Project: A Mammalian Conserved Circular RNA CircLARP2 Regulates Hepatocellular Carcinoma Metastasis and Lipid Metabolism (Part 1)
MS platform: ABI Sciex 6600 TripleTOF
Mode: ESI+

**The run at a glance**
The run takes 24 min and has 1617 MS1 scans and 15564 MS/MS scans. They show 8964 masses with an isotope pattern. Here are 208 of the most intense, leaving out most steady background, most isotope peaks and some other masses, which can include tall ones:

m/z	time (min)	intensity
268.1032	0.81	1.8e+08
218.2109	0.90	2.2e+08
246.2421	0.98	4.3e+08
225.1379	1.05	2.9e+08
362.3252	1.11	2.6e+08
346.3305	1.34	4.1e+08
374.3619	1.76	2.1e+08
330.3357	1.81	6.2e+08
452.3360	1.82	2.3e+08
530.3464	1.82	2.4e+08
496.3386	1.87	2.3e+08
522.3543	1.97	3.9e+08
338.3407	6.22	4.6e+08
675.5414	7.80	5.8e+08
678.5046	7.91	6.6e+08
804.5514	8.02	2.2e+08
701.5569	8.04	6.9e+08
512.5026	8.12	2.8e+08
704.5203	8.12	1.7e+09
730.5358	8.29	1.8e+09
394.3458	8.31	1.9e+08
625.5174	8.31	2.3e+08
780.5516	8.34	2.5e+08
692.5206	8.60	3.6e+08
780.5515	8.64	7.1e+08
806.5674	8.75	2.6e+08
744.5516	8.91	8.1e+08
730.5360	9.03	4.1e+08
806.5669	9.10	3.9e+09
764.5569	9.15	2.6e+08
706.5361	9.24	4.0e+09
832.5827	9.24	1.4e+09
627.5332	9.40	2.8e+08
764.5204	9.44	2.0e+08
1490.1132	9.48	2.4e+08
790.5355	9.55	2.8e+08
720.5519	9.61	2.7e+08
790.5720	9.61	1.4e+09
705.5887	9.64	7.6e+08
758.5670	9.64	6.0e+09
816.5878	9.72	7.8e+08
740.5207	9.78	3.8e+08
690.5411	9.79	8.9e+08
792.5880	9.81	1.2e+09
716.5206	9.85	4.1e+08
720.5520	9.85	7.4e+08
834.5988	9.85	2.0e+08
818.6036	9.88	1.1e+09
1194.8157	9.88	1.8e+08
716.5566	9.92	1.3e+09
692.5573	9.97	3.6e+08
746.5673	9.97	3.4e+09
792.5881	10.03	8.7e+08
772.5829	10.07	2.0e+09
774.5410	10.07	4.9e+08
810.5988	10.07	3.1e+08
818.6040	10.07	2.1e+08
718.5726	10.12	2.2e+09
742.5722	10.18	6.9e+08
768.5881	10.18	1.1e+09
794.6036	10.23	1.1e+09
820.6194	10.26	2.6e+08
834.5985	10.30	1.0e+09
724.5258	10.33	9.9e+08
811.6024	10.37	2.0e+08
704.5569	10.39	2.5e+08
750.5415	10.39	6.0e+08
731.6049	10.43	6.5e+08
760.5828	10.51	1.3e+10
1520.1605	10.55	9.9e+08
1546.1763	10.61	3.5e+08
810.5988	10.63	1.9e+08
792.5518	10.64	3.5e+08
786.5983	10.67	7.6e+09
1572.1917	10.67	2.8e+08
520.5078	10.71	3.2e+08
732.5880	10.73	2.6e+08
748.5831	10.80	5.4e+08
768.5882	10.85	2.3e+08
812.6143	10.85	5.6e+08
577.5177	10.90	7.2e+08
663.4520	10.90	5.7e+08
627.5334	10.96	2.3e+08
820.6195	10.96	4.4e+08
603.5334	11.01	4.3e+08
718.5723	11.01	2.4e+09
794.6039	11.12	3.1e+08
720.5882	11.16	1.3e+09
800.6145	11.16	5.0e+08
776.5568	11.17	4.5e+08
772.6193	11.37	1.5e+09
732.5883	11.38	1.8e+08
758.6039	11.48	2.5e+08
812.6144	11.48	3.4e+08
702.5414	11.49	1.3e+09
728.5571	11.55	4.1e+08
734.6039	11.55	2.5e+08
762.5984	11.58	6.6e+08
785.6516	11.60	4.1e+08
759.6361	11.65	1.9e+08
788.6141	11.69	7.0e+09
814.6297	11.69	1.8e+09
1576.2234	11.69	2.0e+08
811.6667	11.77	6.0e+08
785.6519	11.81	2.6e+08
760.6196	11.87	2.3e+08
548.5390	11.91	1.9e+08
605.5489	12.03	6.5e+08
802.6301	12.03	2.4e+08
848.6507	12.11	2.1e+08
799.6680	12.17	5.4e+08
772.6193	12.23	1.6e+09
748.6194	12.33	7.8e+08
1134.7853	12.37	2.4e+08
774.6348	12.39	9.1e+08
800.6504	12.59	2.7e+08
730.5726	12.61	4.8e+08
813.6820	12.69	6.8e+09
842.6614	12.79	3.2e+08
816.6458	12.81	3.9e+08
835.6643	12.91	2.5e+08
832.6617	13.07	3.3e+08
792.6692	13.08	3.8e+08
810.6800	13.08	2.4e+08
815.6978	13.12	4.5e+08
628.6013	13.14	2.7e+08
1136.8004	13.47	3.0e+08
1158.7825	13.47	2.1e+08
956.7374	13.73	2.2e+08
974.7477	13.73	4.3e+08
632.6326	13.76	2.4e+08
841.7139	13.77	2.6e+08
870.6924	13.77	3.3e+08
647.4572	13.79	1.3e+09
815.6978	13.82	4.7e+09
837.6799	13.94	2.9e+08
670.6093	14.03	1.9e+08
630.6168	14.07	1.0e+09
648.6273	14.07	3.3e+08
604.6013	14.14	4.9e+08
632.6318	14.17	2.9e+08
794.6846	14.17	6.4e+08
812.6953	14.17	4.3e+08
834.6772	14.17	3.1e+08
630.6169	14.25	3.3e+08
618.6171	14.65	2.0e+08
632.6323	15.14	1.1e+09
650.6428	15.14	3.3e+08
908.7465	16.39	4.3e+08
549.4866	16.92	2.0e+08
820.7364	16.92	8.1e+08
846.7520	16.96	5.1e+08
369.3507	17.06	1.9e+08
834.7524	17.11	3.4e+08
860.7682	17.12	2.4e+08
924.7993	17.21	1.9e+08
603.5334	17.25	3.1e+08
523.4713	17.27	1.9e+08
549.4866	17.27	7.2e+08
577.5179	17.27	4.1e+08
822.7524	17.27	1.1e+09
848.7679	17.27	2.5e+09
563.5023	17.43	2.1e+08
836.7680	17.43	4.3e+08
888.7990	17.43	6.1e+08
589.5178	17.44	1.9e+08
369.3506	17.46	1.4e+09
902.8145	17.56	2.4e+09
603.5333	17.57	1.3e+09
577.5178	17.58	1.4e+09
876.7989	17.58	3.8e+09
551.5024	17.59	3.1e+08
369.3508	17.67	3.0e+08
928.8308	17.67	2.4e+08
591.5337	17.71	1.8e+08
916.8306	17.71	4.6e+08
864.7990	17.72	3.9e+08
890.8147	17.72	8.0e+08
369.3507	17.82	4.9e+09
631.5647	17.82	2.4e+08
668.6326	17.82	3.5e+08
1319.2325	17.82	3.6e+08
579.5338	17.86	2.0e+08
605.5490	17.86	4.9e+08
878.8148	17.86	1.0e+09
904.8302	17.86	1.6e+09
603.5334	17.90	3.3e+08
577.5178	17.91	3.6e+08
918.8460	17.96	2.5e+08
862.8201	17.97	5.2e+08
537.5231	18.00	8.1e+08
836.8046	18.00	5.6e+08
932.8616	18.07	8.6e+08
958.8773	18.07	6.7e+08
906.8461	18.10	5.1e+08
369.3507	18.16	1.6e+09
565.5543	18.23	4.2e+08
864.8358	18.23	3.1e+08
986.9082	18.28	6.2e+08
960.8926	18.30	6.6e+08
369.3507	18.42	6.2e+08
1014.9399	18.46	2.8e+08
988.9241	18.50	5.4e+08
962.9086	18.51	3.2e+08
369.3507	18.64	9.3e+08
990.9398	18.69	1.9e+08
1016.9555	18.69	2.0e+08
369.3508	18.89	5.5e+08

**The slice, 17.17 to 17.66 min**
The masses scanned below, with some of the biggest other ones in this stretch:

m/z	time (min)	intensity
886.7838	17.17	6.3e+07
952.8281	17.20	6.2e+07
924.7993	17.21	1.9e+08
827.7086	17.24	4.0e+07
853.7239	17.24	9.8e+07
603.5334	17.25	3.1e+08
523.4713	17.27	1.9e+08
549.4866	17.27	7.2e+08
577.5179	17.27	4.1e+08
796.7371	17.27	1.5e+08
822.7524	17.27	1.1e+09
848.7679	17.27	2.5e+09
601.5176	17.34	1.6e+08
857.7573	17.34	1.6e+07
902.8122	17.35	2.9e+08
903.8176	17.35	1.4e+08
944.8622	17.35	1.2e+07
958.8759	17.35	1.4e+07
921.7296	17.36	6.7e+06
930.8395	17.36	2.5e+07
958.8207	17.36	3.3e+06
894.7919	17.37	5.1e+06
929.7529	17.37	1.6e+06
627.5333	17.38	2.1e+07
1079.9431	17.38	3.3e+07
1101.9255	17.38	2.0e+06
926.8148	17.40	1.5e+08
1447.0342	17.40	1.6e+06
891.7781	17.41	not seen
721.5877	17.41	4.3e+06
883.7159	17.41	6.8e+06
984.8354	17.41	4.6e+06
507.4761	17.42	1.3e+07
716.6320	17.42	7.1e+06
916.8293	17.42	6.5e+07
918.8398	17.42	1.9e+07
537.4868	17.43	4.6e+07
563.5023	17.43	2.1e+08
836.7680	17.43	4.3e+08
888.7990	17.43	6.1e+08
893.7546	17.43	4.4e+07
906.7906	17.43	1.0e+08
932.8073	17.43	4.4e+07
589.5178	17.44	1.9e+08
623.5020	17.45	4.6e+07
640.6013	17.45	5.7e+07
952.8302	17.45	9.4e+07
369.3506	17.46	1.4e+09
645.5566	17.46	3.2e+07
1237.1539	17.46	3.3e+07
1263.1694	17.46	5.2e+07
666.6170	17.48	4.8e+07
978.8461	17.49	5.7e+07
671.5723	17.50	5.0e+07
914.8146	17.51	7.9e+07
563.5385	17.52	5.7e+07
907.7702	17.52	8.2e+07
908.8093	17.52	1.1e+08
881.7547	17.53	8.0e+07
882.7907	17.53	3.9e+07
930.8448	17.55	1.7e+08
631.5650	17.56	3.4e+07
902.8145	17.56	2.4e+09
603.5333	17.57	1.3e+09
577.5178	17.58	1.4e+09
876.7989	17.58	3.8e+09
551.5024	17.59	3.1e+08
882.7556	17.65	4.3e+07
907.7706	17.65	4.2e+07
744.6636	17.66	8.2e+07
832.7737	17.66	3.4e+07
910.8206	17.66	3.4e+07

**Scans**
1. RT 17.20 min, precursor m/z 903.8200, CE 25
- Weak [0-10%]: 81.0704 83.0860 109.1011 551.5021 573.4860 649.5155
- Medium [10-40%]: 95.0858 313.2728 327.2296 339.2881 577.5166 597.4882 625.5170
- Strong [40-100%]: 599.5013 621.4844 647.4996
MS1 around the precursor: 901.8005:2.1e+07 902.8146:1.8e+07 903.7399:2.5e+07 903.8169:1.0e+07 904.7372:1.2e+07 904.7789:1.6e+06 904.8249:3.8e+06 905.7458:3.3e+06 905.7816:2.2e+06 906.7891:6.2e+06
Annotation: Composition C57H108NO6+; not identified further. What was isolated is the M+1 isotope of that ion. The spectrum may be mixed.

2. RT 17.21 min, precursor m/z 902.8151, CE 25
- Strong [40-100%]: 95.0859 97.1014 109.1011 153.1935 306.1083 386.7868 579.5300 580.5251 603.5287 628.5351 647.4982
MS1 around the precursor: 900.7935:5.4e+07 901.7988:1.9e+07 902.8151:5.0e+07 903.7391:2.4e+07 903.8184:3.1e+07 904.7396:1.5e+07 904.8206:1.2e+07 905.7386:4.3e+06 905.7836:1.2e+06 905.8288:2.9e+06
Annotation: Tentative composition C57H108NO6+.

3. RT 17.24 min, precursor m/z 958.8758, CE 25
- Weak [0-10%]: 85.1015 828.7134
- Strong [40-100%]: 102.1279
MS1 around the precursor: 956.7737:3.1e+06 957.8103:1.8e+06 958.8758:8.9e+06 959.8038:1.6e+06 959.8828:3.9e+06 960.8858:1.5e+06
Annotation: Tentative composition C61H116NO6+. Estimated probability 0.83.

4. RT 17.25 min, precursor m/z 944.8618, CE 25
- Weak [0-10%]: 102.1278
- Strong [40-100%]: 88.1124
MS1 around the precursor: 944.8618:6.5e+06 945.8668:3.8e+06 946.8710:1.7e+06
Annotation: Tentative composition C60H114NO6+. Estimated probability 0.82.

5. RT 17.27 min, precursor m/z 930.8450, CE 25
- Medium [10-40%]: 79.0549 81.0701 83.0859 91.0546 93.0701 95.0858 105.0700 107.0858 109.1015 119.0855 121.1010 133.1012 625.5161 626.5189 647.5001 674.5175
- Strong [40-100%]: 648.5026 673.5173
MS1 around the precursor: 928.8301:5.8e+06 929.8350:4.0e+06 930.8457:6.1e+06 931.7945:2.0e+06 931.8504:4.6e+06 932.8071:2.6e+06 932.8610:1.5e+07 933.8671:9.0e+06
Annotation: Tentative composition C59H112NO6+.

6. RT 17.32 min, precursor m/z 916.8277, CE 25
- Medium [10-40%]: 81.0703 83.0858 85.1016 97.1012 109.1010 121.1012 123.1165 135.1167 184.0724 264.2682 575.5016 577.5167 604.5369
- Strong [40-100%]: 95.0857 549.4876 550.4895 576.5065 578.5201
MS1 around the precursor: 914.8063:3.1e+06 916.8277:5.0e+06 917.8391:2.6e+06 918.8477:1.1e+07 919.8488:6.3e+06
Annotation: Fragments with one fitting formula: 135.1167 C10H15+, 123.1165 C9H15+, 121.1012 C9H13+, 109.1010 C8H13+, 97.1012 C7H13+, 95.0857 C7H11+, 85.1016 C6H13+, 83.0858 C6H11+, 81.0703 C6H9+. No formula scored well. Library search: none.

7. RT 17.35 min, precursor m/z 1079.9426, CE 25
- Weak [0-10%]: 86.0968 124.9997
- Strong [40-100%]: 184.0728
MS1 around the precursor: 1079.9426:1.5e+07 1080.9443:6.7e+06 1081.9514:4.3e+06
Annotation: Tentative composition C65H128N2O7P+. Estimated probability 0.71.
Assigned peaks:
  m/z 86.0968 C5H12N+
  m/z 184.0728 C5H15NO4P+

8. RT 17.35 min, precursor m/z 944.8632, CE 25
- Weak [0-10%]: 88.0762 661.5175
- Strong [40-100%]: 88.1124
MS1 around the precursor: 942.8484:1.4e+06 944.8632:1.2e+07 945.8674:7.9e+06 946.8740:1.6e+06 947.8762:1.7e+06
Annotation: Tentative composition C60H114NO6+. Estimated probability 0.82.

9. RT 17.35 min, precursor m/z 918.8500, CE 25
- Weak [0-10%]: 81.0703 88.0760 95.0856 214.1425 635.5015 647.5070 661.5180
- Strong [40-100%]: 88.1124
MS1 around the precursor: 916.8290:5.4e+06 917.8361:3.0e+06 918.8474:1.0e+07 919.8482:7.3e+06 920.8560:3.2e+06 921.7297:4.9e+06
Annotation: Tentative composition C58H112NO6+. Estimated probability 0.75.

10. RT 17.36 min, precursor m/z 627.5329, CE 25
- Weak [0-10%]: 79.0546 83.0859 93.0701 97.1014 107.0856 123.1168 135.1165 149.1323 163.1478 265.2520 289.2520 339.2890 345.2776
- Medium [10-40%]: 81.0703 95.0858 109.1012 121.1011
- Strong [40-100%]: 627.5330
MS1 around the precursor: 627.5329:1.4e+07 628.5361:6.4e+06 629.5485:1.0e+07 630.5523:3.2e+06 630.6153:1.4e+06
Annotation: Tentative composition C41H71O4+. Estimated probability 0.87. Likely class: Glycerolipids.
Assigned peaks:
  m/z 79.0546 C6H7+
  m/z 81.0703 C6H9+
  m/z 83.0859 C6H11+
  m/z 93.0701 C7H9+
  m/z 95.0858 C7H11+
  m/z 97.1014 C7H13+
  m/z 107.0856 C8H11+
  m/z 109.1012 C8H13+
  m/z 121.1011 C9H13+
  m/z 123.1168 C9H15+
  m/z 135.1165 C10H15+
  m/z 149.1323 C11H17+
  m/z 163.1478 C12H19+
  m/z 265.2520 C18H33O+
  m/z 289.2520 C20H33O+
  m/z 339.2890 C21H39O3+
  m/z 627.5330 C41H71O4+ (precursor)

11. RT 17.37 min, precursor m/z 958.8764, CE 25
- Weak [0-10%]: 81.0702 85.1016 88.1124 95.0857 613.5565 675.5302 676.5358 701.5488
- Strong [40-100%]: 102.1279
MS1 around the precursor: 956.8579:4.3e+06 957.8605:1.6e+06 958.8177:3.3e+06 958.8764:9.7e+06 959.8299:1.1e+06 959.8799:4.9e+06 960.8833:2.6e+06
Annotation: Tentative composition C61H116NO6+. Estimated probability 0.83.
Assigned peaks:
  m/z 85.1016 C6H13+

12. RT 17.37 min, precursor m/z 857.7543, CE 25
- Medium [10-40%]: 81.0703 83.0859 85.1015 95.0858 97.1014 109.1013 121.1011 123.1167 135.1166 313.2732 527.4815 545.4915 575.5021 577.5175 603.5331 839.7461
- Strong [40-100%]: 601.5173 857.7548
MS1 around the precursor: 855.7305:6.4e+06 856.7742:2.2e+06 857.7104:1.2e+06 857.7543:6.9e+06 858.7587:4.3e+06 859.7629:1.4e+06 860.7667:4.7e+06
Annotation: Neutral losses: H2O to 839.7461. Fragments with one fitting formula: 135.1166 C10H15+, 123.1167 C9H15+, 121.1011 C9H13+, 109.1013 C8H13+, 97.1014 C7H13+, 95.0858 C7H11+, 85.1015 C6H13+, 83.0859 C6H11+, 81.0703 C6H9+. No formula scored well. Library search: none.

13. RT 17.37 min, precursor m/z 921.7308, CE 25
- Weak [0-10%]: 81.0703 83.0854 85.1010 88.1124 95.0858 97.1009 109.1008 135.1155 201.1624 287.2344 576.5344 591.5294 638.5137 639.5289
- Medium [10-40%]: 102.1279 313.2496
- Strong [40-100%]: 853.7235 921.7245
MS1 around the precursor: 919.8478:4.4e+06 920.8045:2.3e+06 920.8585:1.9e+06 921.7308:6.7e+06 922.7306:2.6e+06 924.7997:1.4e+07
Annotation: Fragments with one fitting formula: 109.1008 C8H13+, 102.1279 C6H16N+, 97.1009 C7H13+, 95.0858 C7H11+, 88.1124 C5H14N+, 85.1010 C6H13+, 83.0854 C6H11+, 81.0703 C6H9+. No formula scored well. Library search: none.

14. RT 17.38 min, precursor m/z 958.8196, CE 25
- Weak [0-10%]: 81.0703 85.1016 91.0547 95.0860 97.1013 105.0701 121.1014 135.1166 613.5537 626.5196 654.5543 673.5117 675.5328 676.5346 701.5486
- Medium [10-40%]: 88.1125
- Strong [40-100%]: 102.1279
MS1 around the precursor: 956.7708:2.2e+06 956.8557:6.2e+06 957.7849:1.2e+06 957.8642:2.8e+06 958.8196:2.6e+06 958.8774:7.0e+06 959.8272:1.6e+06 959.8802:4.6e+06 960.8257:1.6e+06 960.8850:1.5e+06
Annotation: Fragments with one fitting formula: 102.1279 C6H16N+, 88.1125 C5H14N+, 85.1016 C6H13+. No formula scored well. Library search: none. The spectrum may be mixed.

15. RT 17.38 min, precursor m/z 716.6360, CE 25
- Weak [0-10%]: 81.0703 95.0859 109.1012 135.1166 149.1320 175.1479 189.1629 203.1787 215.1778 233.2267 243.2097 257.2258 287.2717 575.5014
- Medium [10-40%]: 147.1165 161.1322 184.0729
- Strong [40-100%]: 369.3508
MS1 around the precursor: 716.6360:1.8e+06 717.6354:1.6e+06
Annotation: A weak lead: CE 22:5, C49H78O2, [M+NH4]+. Estimated probability 0.63.
Assigned peaks:
  m/z 95.0859 C7H11+
  m/z 109.1012 C8H13+
  m/z 135.1166 C10H15+
  m/z 147.1165 C11H15+
  m/z 149.1320 C11H17+
  m/z 161.1322 C12H17+
  m/z 175.1479 C13H19+
  m/z 203.1787 C15H23+
  m/z 233.2267 C17H29+
  m/z 257.2258 C19H29+
  m/z 369.3508 C27H45+

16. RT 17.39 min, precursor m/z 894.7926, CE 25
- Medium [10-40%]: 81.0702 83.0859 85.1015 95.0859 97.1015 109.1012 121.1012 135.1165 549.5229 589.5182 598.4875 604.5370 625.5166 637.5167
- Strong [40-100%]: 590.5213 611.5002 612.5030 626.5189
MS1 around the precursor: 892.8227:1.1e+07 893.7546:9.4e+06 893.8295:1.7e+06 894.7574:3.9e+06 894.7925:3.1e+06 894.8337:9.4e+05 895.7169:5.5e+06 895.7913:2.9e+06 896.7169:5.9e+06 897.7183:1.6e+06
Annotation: Fragments with one fitting formula: 135.1165 C10H15+, 121.1012 C9H13+, 109.1012 C8H13+, 97.1015 C7H13+, 95.0859 C7H11+, 85.1015 C6H13+, 83.0859 C6H11+, 81.0702 C6H9+. No formula scored well. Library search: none. The spectrum may be mixed.

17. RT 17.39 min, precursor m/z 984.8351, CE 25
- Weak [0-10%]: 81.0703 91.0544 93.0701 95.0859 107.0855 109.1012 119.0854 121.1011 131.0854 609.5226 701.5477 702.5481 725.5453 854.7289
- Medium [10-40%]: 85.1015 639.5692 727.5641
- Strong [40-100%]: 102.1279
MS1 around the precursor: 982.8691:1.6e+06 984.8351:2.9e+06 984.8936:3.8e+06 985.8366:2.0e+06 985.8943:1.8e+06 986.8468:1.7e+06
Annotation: Tentative composition C60H115KNO6+. This ion alone may not settle the call. Estimated probability 0.67. The spectrum may be mixed.
Assigned peaks:
  m/z 81.0703 C6H9+
  m/z 85.1015 C6H13+
  m/z 91.0544 C7H7+
  m/z 93.0701 C7H9+
  m/z 95.0859 C7H11+
  m/z 102.1279 C6H16N+
  m/z 107.0855 C8H11+
  m/z 109.1012 C8H13+
  m/z 119.0854 C9H11+
  m/z 121.1011 C9H13+
  m/z 131.0854 C10H11+
  m/z 609.5226 C36H74KO4+
  m/z 701.5477 C42H78KO5+
  m/z 727.5641 C44H80KO5+

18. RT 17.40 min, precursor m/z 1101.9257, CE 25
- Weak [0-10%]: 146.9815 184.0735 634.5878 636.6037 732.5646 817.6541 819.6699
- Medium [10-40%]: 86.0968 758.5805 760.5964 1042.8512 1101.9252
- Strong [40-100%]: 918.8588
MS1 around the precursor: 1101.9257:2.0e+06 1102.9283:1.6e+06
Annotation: Tentative composition C65H127N2NaO7P+. This ion alone may not settle the call.

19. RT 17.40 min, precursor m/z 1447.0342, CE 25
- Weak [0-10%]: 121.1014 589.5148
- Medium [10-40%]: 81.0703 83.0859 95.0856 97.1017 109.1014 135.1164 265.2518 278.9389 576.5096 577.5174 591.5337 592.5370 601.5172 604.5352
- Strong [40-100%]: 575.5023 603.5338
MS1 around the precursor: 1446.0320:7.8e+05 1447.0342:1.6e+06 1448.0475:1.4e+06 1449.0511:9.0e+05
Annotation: Tentative composition C79H150NO17P2+. Some main peaks are unassigned, so the spectrum may be mixed.

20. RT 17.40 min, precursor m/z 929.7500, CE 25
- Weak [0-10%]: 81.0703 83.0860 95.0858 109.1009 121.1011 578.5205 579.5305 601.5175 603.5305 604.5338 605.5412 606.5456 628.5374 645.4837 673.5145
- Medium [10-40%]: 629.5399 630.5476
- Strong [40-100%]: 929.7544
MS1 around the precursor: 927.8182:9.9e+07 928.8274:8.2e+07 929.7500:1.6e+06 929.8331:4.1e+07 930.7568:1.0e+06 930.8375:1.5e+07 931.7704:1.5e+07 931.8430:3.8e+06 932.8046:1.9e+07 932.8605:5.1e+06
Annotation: Fragments with one fitting formula: 121.1011 C9H13+, 109.1009 C8H13+, 95.0858 C7H11+, 83.0860 C6H11+, 81.0703 C6H9+. No formula scored well. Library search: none. The spectrum may be mixed.

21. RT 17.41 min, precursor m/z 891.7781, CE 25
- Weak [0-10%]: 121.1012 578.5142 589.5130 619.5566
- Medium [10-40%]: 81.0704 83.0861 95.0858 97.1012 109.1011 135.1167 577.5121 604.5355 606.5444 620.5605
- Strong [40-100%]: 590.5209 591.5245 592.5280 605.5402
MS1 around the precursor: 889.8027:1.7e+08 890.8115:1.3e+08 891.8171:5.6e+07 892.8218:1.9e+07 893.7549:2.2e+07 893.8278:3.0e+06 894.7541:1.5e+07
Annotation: Fragments with one fitting formula: 135.1167 C10H15+, 121.1012 C9H13+, 109.1011 C8H13+, 97.1012 C7H13+, 95.0858 C7H11+, 83.0861 C6H11+, 81.0704 C6H9+. No formula scored well. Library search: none.

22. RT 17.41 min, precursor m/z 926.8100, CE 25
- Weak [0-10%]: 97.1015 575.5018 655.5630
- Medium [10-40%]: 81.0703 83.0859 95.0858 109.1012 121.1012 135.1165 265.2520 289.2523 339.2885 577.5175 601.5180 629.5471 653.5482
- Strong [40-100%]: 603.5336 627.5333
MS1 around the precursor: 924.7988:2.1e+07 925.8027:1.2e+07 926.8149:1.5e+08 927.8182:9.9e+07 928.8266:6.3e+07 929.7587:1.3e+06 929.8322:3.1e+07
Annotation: Tentative composition C59H106NO6+.

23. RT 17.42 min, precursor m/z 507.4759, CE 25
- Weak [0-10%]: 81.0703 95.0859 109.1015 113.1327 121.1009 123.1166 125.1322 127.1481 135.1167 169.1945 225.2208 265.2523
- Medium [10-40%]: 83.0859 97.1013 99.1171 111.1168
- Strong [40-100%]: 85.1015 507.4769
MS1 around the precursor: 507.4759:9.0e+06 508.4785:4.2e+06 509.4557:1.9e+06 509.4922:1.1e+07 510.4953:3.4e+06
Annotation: Tentative composition C33H63O3+. Estimated probability 0.89.
Assigned peaks:
  m/z 81.0703 C6H9+
  m/z 83.0859 C6H11+
  m/z 85.1015 C6H13+
  m/z 95.0859 C7H11+
  m/z 97.1013 C7H13+
  m/z 99.1171 C7H15+
  m/z 109.1015 C8H13+
  m/z 111.1168 C8H15+
  m/z 113.1327 C8H17+
  m/z 121.1009 C9H13+
  m/z 123.1166 C9H15+
  m/z 127.1481 C9H19+
  m/z 135.1167 C10H15+
  m/z 225.2208 C15H29O+
  m/z 507.4769 C33H63O3+ (precursor)

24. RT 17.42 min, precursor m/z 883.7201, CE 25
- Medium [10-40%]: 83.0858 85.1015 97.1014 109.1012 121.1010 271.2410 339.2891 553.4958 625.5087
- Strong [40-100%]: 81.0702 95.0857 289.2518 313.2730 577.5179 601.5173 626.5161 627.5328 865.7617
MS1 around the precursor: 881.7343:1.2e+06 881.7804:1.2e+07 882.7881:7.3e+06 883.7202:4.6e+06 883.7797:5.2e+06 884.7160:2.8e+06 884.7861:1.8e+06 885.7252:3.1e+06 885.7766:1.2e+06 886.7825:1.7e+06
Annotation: Fragments with one fitting formula: 121.1010 C9H13+, 109.1012 C8H13+, 97.1014 C7H13+, 95.0857 C7H11+, 85.1015 C6H13+, 83.0858 C6H11+, 81.0702 C6H9+. No formula scored well. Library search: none. The spectrum may be mixed.

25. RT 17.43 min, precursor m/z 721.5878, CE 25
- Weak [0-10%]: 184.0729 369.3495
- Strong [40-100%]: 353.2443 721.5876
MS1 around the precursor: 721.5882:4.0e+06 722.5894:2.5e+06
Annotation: A weak lead: CE 22:5, C49H78O2, [M+Na]+. Estimated probability 0.66.
Assigned peaks:
  m/z 353.2443 C22H34NaO2+
  m/z 721.5876 C49H78NaO2+ (precursor)

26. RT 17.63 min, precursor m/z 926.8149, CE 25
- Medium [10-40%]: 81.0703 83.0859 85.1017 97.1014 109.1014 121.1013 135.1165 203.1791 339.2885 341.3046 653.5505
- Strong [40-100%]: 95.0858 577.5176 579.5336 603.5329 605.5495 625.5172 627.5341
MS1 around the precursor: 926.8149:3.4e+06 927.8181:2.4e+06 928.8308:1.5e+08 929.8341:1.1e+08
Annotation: Tentative composition C59H108NO6+.
Assigned peaks:
  m/z 81.0703 C6H9+
  m/z 83.0859 C6H11+
  m/z 85.1017 C6H13+
  m/z 95.0858 C7H11+
  m/z 97.1014 C7H13+
  m/z 109.1014 C8H13+
  m/z 121.1013 C9H13+
  m/z 135.1165 C10H15+
  m/z 203.1791 C15H23+
  m/z 339.2885 C21H39O3+
  m/z 341.3046 C21H41O3+
  m/z 579.5336 C37H71O4+
  m/z 605.5495 C39H73O4+
  m/z 627.5341 C41H71O4+
  m/z 653.5505 C43H73O4+

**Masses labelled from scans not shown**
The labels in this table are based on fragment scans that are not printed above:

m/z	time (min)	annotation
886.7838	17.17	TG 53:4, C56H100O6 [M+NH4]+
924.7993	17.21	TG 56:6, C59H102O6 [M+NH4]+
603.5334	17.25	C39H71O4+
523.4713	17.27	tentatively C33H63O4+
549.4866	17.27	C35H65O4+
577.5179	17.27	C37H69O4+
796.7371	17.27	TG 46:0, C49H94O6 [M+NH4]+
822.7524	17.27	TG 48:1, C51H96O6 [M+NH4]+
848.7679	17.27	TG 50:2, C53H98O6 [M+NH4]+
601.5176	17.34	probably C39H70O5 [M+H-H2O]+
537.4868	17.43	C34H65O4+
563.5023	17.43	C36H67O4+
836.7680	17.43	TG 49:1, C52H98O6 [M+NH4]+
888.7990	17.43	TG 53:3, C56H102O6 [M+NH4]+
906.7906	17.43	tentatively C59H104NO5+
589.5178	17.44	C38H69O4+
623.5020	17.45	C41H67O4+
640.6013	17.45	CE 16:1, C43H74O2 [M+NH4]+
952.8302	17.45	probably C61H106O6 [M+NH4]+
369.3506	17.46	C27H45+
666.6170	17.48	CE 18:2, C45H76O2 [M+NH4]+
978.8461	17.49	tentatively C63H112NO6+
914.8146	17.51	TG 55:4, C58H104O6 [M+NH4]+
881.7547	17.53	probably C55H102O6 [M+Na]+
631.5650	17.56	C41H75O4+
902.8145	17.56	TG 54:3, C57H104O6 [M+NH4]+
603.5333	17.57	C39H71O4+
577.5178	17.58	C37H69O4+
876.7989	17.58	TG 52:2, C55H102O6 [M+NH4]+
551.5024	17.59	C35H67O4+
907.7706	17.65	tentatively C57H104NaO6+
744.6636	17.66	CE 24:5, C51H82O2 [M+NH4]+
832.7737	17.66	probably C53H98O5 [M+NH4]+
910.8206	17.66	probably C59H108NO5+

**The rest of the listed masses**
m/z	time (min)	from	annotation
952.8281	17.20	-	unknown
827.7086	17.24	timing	probably [M+Na]+ of the molecule that gives 822.7524 (TG 48:1)
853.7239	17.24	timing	probably [M+Na]+ of the molecule that gives 848.7679 (TG 50:2)
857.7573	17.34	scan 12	unknown
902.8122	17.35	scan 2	tentatively C57H108NO6+
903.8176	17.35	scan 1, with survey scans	probably an isotope peak of 902.8122
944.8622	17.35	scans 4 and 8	tentatively C60H114NO6+
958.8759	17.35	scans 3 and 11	tentatively C61H116NO6+
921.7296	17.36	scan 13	unknown
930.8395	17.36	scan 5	tentatively C59H112NO6+
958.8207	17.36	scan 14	unknown
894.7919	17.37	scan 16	unknown
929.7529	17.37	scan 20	unknown
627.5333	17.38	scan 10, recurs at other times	tentatively C41H71O4+ (perhaps background, or a peak's tail)
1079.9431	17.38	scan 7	tentatively C65H128N2O7P+
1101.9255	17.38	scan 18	tentatively C65H127N2NaO7P+
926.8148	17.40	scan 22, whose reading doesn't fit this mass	unknown
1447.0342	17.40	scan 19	tentatively C79H150NO17P2+ (the spectrum may be mixed)
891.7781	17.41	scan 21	unknown
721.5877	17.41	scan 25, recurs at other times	tentatively CE 22:5, C49H78O2 [M+Na]+ (perhaps background, or a peak's tail)
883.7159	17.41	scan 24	unknown
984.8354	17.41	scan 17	tentatively C60H115KNO6+ (the spectrum may be mixed)
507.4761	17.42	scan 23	tentatively C33H63O3+
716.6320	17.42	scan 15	tentatively CE 22:5, C49H78O2 [M+NH4]+
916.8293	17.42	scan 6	unknown
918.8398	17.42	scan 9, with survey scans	probably an isotope peak of 916.8293, and not the ion that its scan alone suggests
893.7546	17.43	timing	probably [M+Na]+ of the molecule that gives 888.7990 (TG 53:3)
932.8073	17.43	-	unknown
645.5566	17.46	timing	probably [M+Na]+ of the molecule that gives 640.6013 (CE 16:1)
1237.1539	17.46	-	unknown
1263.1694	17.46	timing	probably [2M+NH4]+ of the molecule that gives 640.6013 (CE 16:1)
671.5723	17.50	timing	probably [M+Na]+ of the molecule that gives 666.6170 (CE 18:2)
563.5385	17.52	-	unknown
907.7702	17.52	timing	probably [M+Na]+ of the molecule that gives 902.8145 (TG 54:3)
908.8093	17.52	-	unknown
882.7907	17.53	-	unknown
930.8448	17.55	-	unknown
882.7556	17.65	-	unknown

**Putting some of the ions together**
- At 17.27 min, 2 masses probably come from one molecule, TG 50:2 (C53H98O6): 848.7679 [M+NH4]+ and 853.7239 [M+Na]+.
- At 17.27 min, 2 masses probably come from one molecule, TG 48:1 (C51H96O6): 822.7524 [M+NH4]+ and 827.7086 [M+Na]+.
- At 17.43 min, 2 masses probably come from one molecule, TG 53:3 (C56H102O6): 888.7990 [M+NH4]+ and 893.7546 [M+Na]+.
- At 17.45 min, 3 masses probably come from one molecule, CE 16:1 (C43H74O2): 640.6013 [M+NH4]+, 645.5566 [M+Na]+ and 1263.1694 [2M+NH4]+.
- At 17.48 min, 2 masses probably come from one molecule, CE 18:2 (C45H76O2): 666.6170 [M+NH4]+ and 671.5723 [M+Na]+.
- At 17.56 min, 2 masses probably come from one molecule, TG 54:3 (C57H104O6): 902.8145 [M+NH4]+ and 907.7702 [M+Na]+.